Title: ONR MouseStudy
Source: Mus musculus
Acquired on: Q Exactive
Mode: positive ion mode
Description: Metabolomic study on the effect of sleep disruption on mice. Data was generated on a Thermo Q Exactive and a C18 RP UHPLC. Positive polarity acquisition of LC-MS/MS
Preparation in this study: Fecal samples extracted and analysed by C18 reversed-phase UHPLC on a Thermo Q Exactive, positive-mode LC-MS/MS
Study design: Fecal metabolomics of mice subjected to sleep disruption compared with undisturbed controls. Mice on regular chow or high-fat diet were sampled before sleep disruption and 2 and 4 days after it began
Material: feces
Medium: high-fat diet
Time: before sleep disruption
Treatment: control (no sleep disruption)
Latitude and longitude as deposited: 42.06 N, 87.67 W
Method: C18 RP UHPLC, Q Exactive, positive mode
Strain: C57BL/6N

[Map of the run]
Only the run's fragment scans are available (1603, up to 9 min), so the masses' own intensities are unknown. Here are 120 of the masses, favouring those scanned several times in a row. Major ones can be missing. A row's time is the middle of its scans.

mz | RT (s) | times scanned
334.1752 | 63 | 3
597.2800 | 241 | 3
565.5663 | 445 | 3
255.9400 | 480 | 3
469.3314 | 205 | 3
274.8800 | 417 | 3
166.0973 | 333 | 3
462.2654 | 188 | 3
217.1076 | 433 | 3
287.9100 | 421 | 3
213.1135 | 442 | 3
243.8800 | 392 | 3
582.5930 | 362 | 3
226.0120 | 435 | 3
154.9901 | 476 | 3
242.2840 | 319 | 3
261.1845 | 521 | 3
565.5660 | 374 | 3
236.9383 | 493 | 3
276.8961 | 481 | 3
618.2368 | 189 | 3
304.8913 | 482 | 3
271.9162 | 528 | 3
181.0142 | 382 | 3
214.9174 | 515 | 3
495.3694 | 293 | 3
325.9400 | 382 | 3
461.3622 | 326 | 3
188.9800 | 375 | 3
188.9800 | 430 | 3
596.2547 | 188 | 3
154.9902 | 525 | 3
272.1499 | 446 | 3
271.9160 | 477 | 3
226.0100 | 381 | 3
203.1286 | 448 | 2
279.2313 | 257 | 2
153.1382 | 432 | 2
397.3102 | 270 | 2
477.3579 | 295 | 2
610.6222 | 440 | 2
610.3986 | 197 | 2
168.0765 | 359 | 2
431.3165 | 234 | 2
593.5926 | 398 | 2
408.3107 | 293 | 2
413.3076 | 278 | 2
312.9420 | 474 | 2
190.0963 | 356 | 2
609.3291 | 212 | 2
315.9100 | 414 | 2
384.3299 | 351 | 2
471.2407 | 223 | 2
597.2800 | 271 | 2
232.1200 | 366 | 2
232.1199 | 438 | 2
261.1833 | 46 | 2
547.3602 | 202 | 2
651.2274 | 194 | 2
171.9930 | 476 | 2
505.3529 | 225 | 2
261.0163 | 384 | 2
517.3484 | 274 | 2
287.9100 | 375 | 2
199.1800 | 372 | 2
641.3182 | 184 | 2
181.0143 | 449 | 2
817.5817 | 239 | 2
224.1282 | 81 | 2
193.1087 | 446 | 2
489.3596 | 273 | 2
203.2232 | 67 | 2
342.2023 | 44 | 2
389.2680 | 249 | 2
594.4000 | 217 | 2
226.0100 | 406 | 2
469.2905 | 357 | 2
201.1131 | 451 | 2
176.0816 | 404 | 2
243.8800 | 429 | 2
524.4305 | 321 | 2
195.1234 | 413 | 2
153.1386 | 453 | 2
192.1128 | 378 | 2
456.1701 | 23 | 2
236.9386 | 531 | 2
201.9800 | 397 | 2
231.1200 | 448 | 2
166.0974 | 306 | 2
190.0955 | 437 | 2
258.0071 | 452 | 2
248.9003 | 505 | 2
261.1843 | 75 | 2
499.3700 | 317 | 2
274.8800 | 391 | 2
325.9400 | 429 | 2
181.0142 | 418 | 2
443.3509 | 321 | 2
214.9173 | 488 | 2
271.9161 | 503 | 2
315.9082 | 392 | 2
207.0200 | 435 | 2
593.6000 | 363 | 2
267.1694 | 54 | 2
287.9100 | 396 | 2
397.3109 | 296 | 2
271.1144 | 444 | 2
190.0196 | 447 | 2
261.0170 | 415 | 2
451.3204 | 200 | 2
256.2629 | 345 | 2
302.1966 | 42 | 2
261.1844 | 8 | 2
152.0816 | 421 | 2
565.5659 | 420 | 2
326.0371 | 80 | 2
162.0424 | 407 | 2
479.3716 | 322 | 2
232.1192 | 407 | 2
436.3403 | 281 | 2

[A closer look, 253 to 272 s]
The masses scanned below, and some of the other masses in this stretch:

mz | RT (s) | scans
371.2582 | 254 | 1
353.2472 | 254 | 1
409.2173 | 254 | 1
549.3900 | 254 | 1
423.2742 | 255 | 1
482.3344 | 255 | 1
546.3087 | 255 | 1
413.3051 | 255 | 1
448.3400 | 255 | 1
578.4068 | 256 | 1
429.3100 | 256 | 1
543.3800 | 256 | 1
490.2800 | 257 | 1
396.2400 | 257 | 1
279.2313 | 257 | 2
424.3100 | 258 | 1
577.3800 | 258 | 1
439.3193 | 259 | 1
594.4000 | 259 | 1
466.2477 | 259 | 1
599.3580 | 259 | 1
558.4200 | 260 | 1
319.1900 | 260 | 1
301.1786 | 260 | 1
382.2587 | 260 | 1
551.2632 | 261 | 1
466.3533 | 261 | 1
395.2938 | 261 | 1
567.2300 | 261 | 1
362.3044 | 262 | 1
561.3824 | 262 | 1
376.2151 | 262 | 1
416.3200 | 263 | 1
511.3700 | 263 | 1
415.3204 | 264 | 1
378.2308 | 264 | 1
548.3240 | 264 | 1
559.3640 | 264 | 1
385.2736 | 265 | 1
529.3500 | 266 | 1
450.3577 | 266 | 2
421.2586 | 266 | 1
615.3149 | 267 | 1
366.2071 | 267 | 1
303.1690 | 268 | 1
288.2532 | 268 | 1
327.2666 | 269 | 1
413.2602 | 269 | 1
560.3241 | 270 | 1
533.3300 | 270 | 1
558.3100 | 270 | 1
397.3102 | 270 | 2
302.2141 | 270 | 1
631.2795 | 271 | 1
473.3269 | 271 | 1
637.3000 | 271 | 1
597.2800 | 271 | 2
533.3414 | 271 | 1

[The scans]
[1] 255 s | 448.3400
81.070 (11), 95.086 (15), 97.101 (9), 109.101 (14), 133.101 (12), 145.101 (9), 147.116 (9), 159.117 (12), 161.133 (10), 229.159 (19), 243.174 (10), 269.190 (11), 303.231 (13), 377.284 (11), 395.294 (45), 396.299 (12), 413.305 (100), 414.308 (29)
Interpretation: Tentatively CC(CCCC(C)C1CCC2C3C(O)CC4=CC(=O)CCC4(C)C3CCC12C)C(=O)O or a related isomer (C27H42O4, [M+NH4]+). Likely class: Steroids and steroid derivatives.
Peak formulas, by exact mass: 81.070: C6H9+; 95.086: C7H11+; 97.101: C7H13+; 109.101: C8H13+; 133.101: C10H13+; 145.101: C11H13+; 147.116: C11H15+; 159.117: C12H15+; 161.133: C12H17+; 229.159: C16H21O+; 243.174: C17H23O+; 303.231: C20H31O2+; 377.284: C27H37O+; 395.294: C27H39O2+ (loss of 2 H2O + NH3); 413.305: C27H41O3+ (loss of H2O + NH3)
Ranked candidates for C27H42O4 [M+NH4]+: CC(CCCC(C)C1CCC2C3C(O)CC4=CC(=O)CCC4(C)C3CCC12C)C(=O)O (0.28); something else (0.72)

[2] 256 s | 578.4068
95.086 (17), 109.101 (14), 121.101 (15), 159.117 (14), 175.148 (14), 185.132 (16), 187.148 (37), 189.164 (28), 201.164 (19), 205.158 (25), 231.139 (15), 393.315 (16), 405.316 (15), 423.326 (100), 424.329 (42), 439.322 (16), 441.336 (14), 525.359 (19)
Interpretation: Ion formula probably C33H56NO7+.
Peak formulas, by exact mass: 95.086: C7H11+; 109.101: C8H13+; 121.101: C9H13+; 159.117: C12H15+; 175.148: C13H19+; 185.132: C14H17+; 187.148: C14H19+; 189.164: C14H21+; 201.164: C15H21+; 205.158: C14H21O+; 231.139: C15H19O2+; 441.336: C29H45O3+; 525.359: C33H49O5+ (loss of 2 H2O + NH3)

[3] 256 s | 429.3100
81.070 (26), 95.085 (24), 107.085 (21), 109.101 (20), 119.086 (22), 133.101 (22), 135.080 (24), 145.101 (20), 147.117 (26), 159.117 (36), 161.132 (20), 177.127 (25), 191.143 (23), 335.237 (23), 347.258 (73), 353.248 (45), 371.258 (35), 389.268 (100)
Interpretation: Ion formula probably C21H41N4O5+. This spectrum alone may not be enough to confirm it.
Peak formulas, by exact mass: 81.070: C6H9+; 95.085: C7H11+; 107.085: C8H11+; 109.101: C8H13+; 119.086: C9H11+; 133.101: C10H13+; 135.080: C9H11O+; 145.101: C11H13+; 147.117: C11H15+; 159.117: C12H15+; 161.132: C12H17+; 177.127: C12H17O+; 191.143: C13H19O+; 347.258: C20H33N3O2+•

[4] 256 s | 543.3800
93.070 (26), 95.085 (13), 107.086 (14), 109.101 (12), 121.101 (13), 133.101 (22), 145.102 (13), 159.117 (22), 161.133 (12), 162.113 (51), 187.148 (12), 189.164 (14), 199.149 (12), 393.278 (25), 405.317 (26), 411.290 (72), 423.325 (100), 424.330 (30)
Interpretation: Ion formula probably C29H55N2O5S+. This spectrum alone may not be enough to confirm it.
Peak formulas, by exact mass: 93.070: C7H9+; 95.085: C7H11+; 107.086: C8H11+; 109.101: C8H13+; 121.101: C9H13+; 133.101: C10H13+; 145.102: C11H13+; 159.117: C12H15+; 161.133: C12H17+; 162.113: C7H16NO3+; 187.148: C14H19+; 189.164: C14H21+; 199.149: C15H19+; 393.278: C19H41N2O4S+; 423.325: C21H47N2O4S+

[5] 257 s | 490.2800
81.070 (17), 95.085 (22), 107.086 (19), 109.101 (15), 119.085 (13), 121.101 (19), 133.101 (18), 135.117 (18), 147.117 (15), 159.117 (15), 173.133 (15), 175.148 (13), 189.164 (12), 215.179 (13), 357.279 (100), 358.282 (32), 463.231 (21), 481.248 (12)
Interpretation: Ion formula C24H44NO7S+; adduct and structure open. Likely class: Steroids and steroid derivatives.
Peak formulas, by exact mass: 81.070: C6H9+; 95.085: C7H11+; 107.086: C8H11+; 109.101: C8H13+; 119.085: C9H11+; 121.101: C9H13+; 133.101: C10H13+; 135.117: C10H15+; 147.117: C11H15+; 159.117: C12H15+; 173.133: C13H17+; 175.148: C13H19+; 189.164: C14H21+; 215.179: C16H23+

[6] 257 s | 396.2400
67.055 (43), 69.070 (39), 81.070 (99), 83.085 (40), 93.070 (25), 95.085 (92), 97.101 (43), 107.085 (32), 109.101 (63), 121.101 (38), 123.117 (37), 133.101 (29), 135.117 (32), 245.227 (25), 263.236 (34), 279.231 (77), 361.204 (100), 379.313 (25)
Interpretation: Likely formula C18H34O6S ([M+NH4]+, ion C18H38NO6S+).
Peak formulas, by exact mass: 67.055: C5H7+; 69.070: C5H9+; 81.070: C6H9+; 83.085: C6H11+; 93.070: C7H9+; 95.085: C7H11+; 97.101: C7H13+; 107.085: C8H11+; 109.101: C8H13+; 121.101: C9H13+; 123.117: C9H15+; 133.101: C10H13+; 135.117: C10H15+; 361.204: C18H33O5S+ (loss of H2O + NH3)

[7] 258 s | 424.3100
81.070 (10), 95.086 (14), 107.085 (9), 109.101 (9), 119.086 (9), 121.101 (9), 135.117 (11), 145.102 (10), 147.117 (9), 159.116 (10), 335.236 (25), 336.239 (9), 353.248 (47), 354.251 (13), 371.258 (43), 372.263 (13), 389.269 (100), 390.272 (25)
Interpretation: Low-mass fragments fit 159.116 C12H15+, 147.117 C11H15+, 145.102 C11H13+, 135.117 C10H15+, 121.101 C9H13+, 119.086 C9H11+, 109.101 C8H13+, 107.085 C8H11+, 95.086 C7H11+, 81.070 C6H9+.

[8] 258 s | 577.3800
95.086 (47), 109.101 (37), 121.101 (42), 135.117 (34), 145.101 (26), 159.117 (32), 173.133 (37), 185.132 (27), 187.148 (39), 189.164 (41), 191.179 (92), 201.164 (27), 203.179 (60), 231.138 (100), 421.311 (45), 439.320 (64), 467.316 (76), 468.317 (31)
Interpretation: Low-mass fragments fit 173.133 C13H17+, 159.117 C12H15+, 145.101 C11H13+, 135.117 C10H15+, 121.101 C9H13+, 109.101 C8H13+, 95.086 C7H11+.

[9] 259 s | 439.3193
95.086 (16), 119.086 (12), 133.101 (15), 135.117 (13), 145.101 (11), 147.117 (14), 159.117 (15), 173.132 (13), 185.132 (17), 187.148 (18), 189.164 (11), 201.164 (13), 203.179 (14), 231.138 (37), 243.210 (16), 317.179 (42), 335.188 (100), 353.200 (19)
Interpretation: Ion formula probably C29H43O3+.
Peak formulas, by exact mass: 95.086: C7H11+; 119.086: C9H11+; 133.101: C10H13+; 135.117: C10H15+; 145.101: C11H13+; 147.117: C11H15+; 159.117: C12H15+; 173.132: C13H17+; 185.132: C14H17+; 187.148: C14H19+; 189.164: C14H21+; 201.164: C15H21+; 203.179: C15H23+; 231.138: C15H19O2+; 243.210: C18H27+

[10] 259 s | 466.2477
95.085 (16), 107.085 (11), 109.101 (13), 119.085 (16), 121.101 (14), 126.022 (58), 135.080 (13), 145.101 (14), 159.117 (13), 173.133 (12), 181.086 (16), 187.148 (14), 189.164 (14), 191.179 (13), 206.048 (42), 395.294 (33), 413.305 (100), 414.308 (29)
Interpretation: Low-mass fragments fit 173.133 C13H17+, 159.117 C12H15+, 145.101 C11H13+, 121.101 C9H13+, 119.085 C9H11+, 109.101 C8H13+, 107.085 C8H11+, 95.085 C7H11+.

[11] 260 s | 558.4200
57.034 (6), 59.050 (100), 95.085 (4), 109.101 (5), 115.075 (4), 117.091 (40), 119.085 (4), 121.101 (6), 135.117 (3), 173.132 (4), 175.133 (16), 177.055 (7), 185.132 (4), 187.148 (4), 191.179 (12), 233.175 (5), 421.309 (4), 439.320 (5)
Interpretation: [M+NH4]+ of C27H56O10, probably PPG (9), CC(O)COC(C)COC(C)COC(C)COC(C)COC(C)COC(C)COC(C)COC(C)CO. Likely class: Organooxygen compounds.
Peak formulas, by exact mass: 57.034: C3H5O+; 59.050: C3H7O+; 95.085: C7H11+; 109.101: C8H13+; 115.075: C6H11O2+; 117.091: C6H13O2+; 121.101: C9H13+; 173.132: C13H17+; 175.133: C9H19O3+; 177.055: C10H9O3+; 185.132: C14H17+; 187.148: C14H19+; 191.179: C14H23+; 233.175: C12H25O4+
Ranked candidates for C27H56O10 [M+NH4]+: PPG (9), CC(O)COC(C)COC(C)COC(C)COC(C)COC(C)COC(C)COC(C)COC(C)CO (0.87); something else (0.13)

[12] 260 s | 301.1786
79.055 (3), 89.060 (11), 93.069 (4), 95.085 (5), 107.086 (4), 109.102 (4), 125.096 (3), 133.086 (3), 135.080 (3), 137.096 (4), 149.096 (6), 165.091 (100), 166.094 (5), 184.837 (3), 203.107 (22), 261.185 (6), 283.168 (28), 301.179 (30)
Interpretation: Ion formula C19H25O3+; adduct and structure open.
Peak formulas, by exact mass: 95.085: C7H11+; 149.096: C10H13O+; 165.091: C10H13O2+; 203.107: C13H15O2+ (loss of C6H10O); 283.168: C19H23O2+ (loss of H2O); 301.179: C19H25O3+ precursor

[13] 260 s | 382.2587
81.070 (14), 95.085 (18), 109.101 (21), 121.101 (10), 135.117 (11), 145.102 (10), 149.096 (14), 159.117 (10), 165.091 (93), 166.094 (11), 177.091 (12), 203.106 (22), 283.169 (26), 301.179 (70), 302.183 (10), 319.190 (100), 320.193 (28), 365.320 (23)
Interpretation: Likely formula C21H32O5 ([M+NH4]+, ion C21H36NO5+). Likely class: Benzopyrans.
Peak formulas, by exact mass: 81.070: C6H9+; 95.085: C7H11+; 109.101: C8H13+; 121.101: C9H13+; 135.117: C10H15+; 145.102: C11H13+; 149.096: C10H13O+; 159.117: C12H15+; 165.091: C10H13O2+; 177.091: C11H13O2+; 203.106: C13H15O2+; 283.169: C19H23O2+; 301.179: C19H25O3+; 319.190: C19H27O4+

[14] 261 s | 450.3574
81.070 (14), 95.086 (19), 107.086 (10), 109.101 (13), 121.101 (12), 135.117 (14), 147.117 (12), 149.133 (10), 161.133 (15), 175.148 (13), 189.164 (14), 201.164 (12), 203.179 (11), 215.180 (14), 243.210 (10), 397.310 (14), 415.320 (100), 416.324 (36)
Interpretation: Likely formula C27H44O4 ([M+NH4]+, ion C27H48NO4+). Likely class: Steroids and steroid derivatives.
Peak formulas, by exact mass: 81.070: C6H9+; 95.086: C7H11+; 107.086: C8H11+; 109.101: C8H13+; 121.101: C9H13+; 135.117: C10H15+; 147.117: C11H15+; 149.133: C11H17+; 161.133: C12H17+; 175.148: C13H19+; 189.164: C14H21+; 201.164: C15H21+; 203.179: C15H23+; 215.180: C16H23+; 243.210: C18H27+; 397.310: C27H41O2+ (loss of 2 H2O + NH3); 415.320: C27H43O3+ (loss of H2O + NH3)

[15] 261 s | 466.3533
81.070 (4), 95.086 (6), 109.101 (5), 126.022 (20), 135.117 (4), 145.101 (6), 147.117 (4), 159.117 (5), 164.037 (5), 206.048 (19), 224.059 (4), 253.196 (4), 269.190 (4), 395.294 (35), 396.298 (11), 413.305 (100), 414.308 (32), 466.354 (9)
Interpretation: Likely formula C27H44O5 ([M+NH4]+, ion C27H48NO5+). Likely class: Steroids and steroid derivatives.
Peak formulas, by exact mass: 81.070: C6H9+; 95.086: C7H11+; 109.101: C8H13+; 145.101: C11H13+; 159.117: C12H15+; 253.196: C19H25+; 395.294: C27H39O2+; 413.305: C27H41O3+ (loss of 2 H2O + NH3); 466.354: C27H48NO5+ precursor
Ranked candidates for C27H44O5 [M+NH4]+: 7beta,12alpha-Dihydroxy-3-oxo-5beta-cholestan-26-oic acid, CC(CCCC(C)C1CCC2C3C(O)CC4CC(=O)CCC4(C)C3CC(O)C12C)C(=O)O (0.15); CC(CCC(O)C(C)C(=O)O)C1CCC2C3C(O)C=C4CC(O)CCC4(C)C3CCC12C (0.08); C=CCC1C(O)C2C(CC(O)C3(C)C(C(C)CCC(=O)O)CCC23)C2(C)CCC(O)CC12 (0.07); something else (0.70)

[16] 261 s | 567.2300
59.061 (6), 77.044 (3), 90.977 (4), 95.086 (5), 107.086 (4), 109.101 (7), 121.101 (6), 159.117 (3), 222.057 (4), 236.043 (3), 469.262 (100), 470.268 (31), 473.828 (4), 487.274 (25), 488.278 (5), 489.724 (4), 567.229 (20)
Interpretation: Precursor loses SO3 to 487.274. Low-mass fragments fit 121.101 C9H13+, 109.101 C8H13+, 59.061 C2H7N2+.

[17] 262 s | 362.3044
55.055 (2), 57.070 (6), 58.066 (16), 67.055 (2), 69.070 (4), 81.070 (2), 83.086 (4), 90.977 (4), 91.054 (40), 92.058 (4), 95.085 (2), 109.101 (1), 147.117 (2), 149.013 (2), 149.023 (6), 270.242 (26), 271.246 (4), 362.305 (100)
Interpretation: Likely C[N+](C)(CCCCCCCCCCCCCC(=O)O)Cc1ccccc1 or a close isomer (C23H40NO2, [M]+). Likely class: Benzene and substituted derivatives.
Peak formulas, by exact mass: 55.055: C4H7+; 57.070: C4H9+; 58.066: C3H8N+; 69.070: C5H9+; 81.070: C6H9+; 83.086: C6H11+; 91.054: C7H7+; 95.085: C7H11+; 270.242: C16H32NO2+ (loss of C7H8); 362.305: C23H40NO2+ precursor

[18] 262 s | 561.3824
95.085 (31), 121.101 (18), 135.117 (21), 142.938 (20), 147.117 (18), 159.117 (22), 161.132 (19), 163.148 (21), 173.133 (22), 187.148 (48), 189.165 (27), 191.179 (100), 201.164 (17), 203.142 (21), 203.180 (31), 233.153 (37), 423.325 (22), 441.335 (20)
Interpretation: Ion formula probably C33H53O7+.
Peak formulas, by exact mass: 95.085: C7H11+; 121.101: C9H13+; 135.117: C10H15+; 147.117: C11H15+; 159.117: C12H15+; 161.132: C12H17+; 163.148: C12H19+; 173.133: C13H17+; 187.148: C14H19+; 191.179: C14H23+; 201.164: C15H21+; 203.142: C14H19O+; 203.180: C15H23+; 233.153: C15H21O2+; 423.325: C29H43O2+; 441.335: C29H45O3+

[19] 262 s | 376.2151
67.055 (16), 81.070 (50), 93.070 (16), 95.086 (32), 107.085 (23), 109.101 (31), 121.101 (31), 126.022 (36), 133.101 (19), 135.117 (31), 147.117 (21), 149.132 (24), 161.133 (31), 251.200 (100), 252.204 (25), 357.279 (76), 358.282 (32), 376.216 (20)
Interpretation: Low-mass fragments fit 161.133 C12H17+, 149.132 C11H17+, 147.117 C11H15+, 135.117 C10H15+, 133.101 C10H13+, 121.101 C9H13+, 109.101 C8H13+, 107.085 C8H11+, 95.086 C7H11+, 93.070 C7H9+, 81.070 C6H9+, 67.055 C5H7+.

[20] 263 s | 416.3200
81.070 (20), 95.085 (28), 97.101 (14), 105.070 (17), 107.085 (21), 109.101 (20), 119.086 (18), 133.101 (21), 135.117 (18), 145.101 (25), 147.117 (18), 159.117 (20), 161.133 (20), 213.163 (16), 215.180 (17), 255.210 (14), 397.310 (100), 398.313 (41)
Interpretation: Low-mass fragments fit 161.133 C12H17+, 159.117 C12H15+, 147.117 C11H15+, 145.101 C11H13+, 135.117 C10H15+, 133.101 C10H13+, 119.086 C9H11+, 109.101 C8H13+, 107.085 C8H11+, 105.070 C8H9+, 97.101 C7H13+, 95.085 C7H11+, 81.070 C6H9+.

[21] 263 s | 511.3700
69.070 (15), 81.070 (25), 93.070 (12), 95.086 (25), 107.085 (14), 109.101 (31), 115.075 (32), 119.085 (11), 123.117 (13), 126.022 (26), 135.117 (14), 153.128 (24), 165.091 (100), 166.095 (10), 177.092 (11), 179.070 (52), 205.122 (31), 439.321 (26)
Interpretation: Low-mass fragments fit 135.117 C10H15+, 123.117 C9H15+, 119.085 C9H11+, 109.101 C8H13+, 107.085 C8H11+, 95.086 C7H11+, 93.070 C7H9+, 81.070 C6H9+, 69.070 C5H9+.

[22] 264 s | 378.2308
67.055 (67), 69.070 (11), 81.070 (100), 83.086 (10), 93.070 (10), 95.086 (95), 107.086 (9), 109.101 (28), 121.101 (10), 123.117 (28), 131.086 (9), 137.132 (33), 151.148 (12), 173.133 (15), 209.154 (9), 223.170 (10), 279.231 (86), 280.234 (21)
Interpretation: Likely formula C18H32O5S ([M+NH4]+, ion C18H36NO5S+).
Peak formulas, by exact mass: 67.055: C5H7+; 69.070: C5H9+; 81.070: C6H9+; 83.086: C6H11+; 93.070: C7H9+; 95.086: C7H11+; 107.086: C8H11+; 109.101: C8H13+; 121.101: C9H13+; 123.117: C9H15+; 131.086: C10H11+; 137.132: C10H17+; 151.148: C11H19+; 173.133: C13H17+; 209.154: C13H21O2+; 223.170: C14H23O2+; 279.231: C18H31O2+

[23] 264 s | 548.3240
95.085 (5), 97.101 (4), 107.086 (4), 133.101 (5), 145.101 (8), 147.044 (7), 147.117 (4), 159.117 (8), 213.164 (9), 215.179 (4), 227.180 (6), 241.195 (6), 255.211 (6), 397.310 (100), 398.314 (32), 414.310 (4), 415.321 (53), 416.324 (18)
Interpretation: Likely formula C27H46O8S ([M+NH4]+, ion C27H50NO8S+).

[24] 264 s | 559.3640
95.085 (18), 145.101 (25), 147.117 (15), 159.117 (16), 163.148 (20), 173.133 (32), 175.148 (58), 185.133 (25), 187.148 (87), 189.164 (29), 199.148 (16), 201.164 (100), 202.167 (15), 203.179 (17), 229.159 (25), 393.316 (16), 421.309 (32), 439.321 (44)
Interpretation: Likely formula C33H50O7 ([M+H]+, ion C33H51O7+). Likely class: Prenol lipids.
Peak formulas, by exact mass: 95.085: C7H11+; 145.101: C11H13+; 147.117: C11H15+; 159.117: C12H15+; 163.148: C12H19+; 173.133: C13H17+; 175.148: C13H19+; 185.133: C14H17+; 187.148: C14H19+; 189.164: C14H21+; 199.148: C15H19+; 201.164: C15H21+; 203.179: C15H23+; 229.159: C16H21O+; 393.316: C28H41O+; 421.309: C29H41O2+; 439.321: C29H43O3+

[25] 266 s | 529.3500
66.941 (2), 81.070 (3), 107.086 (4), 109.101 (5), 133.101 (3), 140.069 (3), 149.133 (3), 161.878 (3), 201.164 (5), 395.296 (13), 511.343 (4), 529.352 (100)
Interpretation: Formula only (level 4): ion C32H49O6+; adduct uncertain.
Peak formulas, by exact mass: 81.070: C6H9+; 107.086: C8H11+; 109.101: C8H13+; 133.101: C10H13+; 149.133: C11H17+; 201.164: C15H21+; 395.296: C27H39O2+; 511.343: C32H47O5+ (loss of H2O); 529.352: C32H49O6+ precursor

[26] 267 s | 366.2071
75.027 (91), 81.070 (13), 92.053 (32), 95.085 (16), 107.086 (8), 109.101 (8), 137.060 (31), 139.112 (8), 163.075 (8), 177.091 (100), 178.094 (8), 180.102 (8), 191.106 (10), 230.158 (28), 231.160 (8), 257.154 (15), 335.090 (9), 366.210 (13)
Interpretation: Likely formula C20H31NO3S ([M+H]+, ion C20H32NO3S+).
Peak formulas, by exact mass: 75.027: C3H7S+; 81.070: C6H9+; 92.053: C3H10NS+; 95.085: C7H11+; 107.086: C8H11+; 109.101: C8H13+; 137.060: C8H9O2+; 139.112: C9H15O+; 163.075: C10H11O2+; 177.091: C11H13O2+; 180.102: C10H14NO2+; 191.106: C12H15O2+; 230.158: C12H24NOS+; 257.154: C17H21O2+; 366.210: C20H32NO3S+ precursor
Ranked candidates for C20H31NO3S [M+H]+: CSCCNC(=O)C(C)CCCC1(C)CCc2cc(O)cc(C)c2O1 (in silico) (0.16); something else (0.84)

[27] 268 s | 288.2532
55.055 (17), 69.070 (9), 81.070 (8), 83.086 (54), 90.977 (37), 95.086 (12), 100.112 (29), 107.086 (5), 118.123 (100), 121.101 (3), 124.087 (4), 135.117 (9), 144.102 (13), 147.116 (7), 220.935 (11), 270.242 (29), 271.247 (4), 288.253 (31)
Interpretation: Likely formula C16H33NO3 ([M+H]+, ion C16H34NO3+). Likely class: Fatty Acyls.
Peak formulas, by exact mass: 55.055: C4H7+; 69.070: C5H9+; 81.070: C6H9+; 83.086: C6H11+; 95.086: C7H11+; 100.112: C6H14N+; 107.086: C8H11+; 118.123: C6H16NO+; 135.117: C10H15+; 144.102: C7H14NO2+; 147.116: C11H15+; 270.242: C16H32NO2+ (loss of H2O); 288.253: C16H34NO3+ precursor

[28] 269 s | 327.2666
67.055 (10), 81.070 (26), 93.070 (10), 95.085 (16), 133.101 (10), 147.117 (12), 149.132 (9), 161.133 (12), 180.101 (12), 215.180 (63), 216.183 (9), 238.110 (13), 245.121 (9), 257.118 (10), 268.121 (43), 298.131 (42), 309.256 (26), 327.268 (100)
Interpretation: Ion formula C23H35O+; adduct and structure open. A better scan would help confirm this.
Peak formulas, by exact mass: 67.055: C5H7+; 81.070: C6H9+; 93.070: C7H9+; 95.085: C7H11+; 133.101: C10H13+; 147.117: C11H15+; 149.132: C11H17+; 161.133: C12H17+; 215.180: C16H23+; 309.256: C23H33+ (loss of H2O); 327.268: C23H35O+ precursor

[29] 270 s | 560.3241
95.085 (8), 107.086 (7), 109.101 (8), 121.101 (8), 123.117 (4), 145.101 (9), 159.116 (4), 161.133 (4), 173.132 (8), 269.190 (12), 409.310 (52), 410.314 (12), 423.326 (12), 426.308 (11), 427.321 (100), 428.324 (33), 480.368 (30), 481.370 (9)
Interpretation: Ion formula C28H50NO8S+; adduct and structure open. Likely class: Steroids and steroid derivatives.
Peak formulas, by exact mass: 95.085: C7H11+; 107.086: C8H11+; 109.101: C8H13+; 121.101: C9H13+; 123.117: C9H15+; 145.101: C11H13+; 161.133: C12H17+; 173.132: C13H17+; 269.190: C19H25O+; 426.308: C20H44NO8+; 427.321: C25H47O3S+; 480.368: C28H50NO5+ (loss of SO3)

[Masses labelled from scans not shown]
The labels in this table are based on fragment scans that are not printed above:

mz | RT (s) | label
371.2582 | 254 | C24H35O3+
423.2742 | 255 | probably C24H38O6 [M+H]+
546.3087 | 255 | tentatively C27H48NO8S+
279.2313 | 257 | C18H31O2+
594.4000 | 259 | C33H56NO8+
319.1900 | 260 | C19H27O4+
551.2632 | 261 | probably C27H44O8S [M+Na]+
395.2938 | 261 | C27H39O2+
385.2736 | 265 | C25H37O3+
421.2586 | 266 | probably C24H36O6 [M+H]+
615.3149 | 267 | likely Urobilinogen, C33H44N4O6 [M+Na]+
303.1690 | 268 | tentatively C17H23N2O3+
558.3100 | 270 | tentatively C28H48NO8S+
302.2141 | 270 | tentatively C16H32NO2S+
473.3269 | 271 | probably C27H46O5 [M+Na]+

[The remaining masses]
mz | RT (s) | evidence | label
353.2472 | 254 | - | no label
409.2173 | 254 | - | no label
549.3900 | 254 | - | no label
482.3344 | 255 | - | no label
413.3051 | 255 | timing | probably [M+H-H2O]+ of the molecule that gives 448.3400 (C27H42O4)
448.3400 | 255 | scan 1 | tentatively CC(CCCC(C)C1CCC2C3C(O)CC4=CC(=O)CCC4(C)C3CCC12C)C(=O)O or an isomer, C27H42O4 [M+NH4]+
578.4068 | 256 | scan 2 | tentatively C33H56NO7+
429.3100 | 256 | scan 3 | tentatively C21H41N4O5+
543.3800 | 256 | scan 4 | tentatively C29H55N2O5S+
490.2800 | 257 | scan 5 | C24H44NO7S+
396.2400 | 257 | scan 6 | probably C18H34O6S [M+NH4]+
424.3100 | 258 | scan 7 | no label
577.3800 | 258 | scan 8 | no label
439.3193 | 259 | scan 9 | tentatively C29H43O3+
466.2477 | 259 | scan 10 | no label
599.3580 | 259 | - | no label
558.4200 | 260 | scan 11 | likely PPG (9), C27H56O10 [M+NH4]+, usually a lab contaminant
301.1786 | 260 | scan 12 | C19H25O3+
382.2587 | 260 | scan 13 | probably C21H32O5 [M+NH4]+
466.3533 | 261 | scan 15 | probably C27H44O5 [M+NH4]+
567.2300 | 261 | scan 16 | no label
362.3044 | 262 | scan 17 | likely C[N+](C)(CCCCCCCCCCCCCC(=O)O)Cc1ccccc1 or an isomer, C23H40NO2 [M]+
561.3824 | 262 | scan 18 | tentatively C33H53O7+
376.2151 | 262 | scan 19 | no label
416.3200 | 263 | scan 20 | no label
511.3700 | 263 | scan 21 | no label
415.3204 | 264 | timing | probably [M+H-H2O]+ of the molecule that gives 450.3577 (C27H44O4)
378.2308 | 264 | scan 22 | probably C18H32O5S [M+NH4]+
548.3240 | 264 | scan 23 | probably C27H46O8S [M+NH4]+
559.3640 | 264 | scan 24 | probably C33H50O7 [M+H]+
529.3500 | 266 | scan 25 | C32H49O6+
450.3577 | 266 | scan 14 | probably C27H44O4 [M+NH4]+
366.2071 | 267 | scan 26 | probably C20H31NO3S [M+H]+
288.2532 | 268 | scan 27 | probably C16H33NO3 [M+H]+
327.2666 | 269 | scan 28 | probably C23H35O+
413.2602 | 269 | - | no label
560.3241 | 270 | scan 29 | C28H50NO8S+
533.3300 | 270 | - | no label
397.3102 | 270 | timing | probably [M+H-2H2O]+ of the molecule that gives 450.3577 (C27H44O4)
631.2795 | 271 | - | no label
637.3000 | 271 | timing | probably [M+2Na-H]+ of the molecule that gives 615.3149 (likely Urobilinogen)
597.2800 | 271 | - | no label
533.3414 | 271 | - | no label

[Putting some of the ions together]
- At 255 s, 2 masses probably come from one molecule, tentatively CC(CCCC(C)C1CCC2C3C(O)CC4=CC(=O)CCC4(C)C3CCC12C)C(=O)O or an isomer (C27H42O4): 448.3400 [M+NH4]+ and 413.3051 [M+H-H2O]+.
- At 266 s, 3 masses probably come from one molecule, C27H44O4: 450.3577 [M+NH4]+, 415.3204 [M+H-H2O]+ and 397.3102 [M+H-2H2O]+.
- At 267 s, 2 masses probably come from one molecule, likely Urobilinogen (C33H44N4O6): 615.3149 [M+Na]+ and 637.3000 [M+2Na-H]+.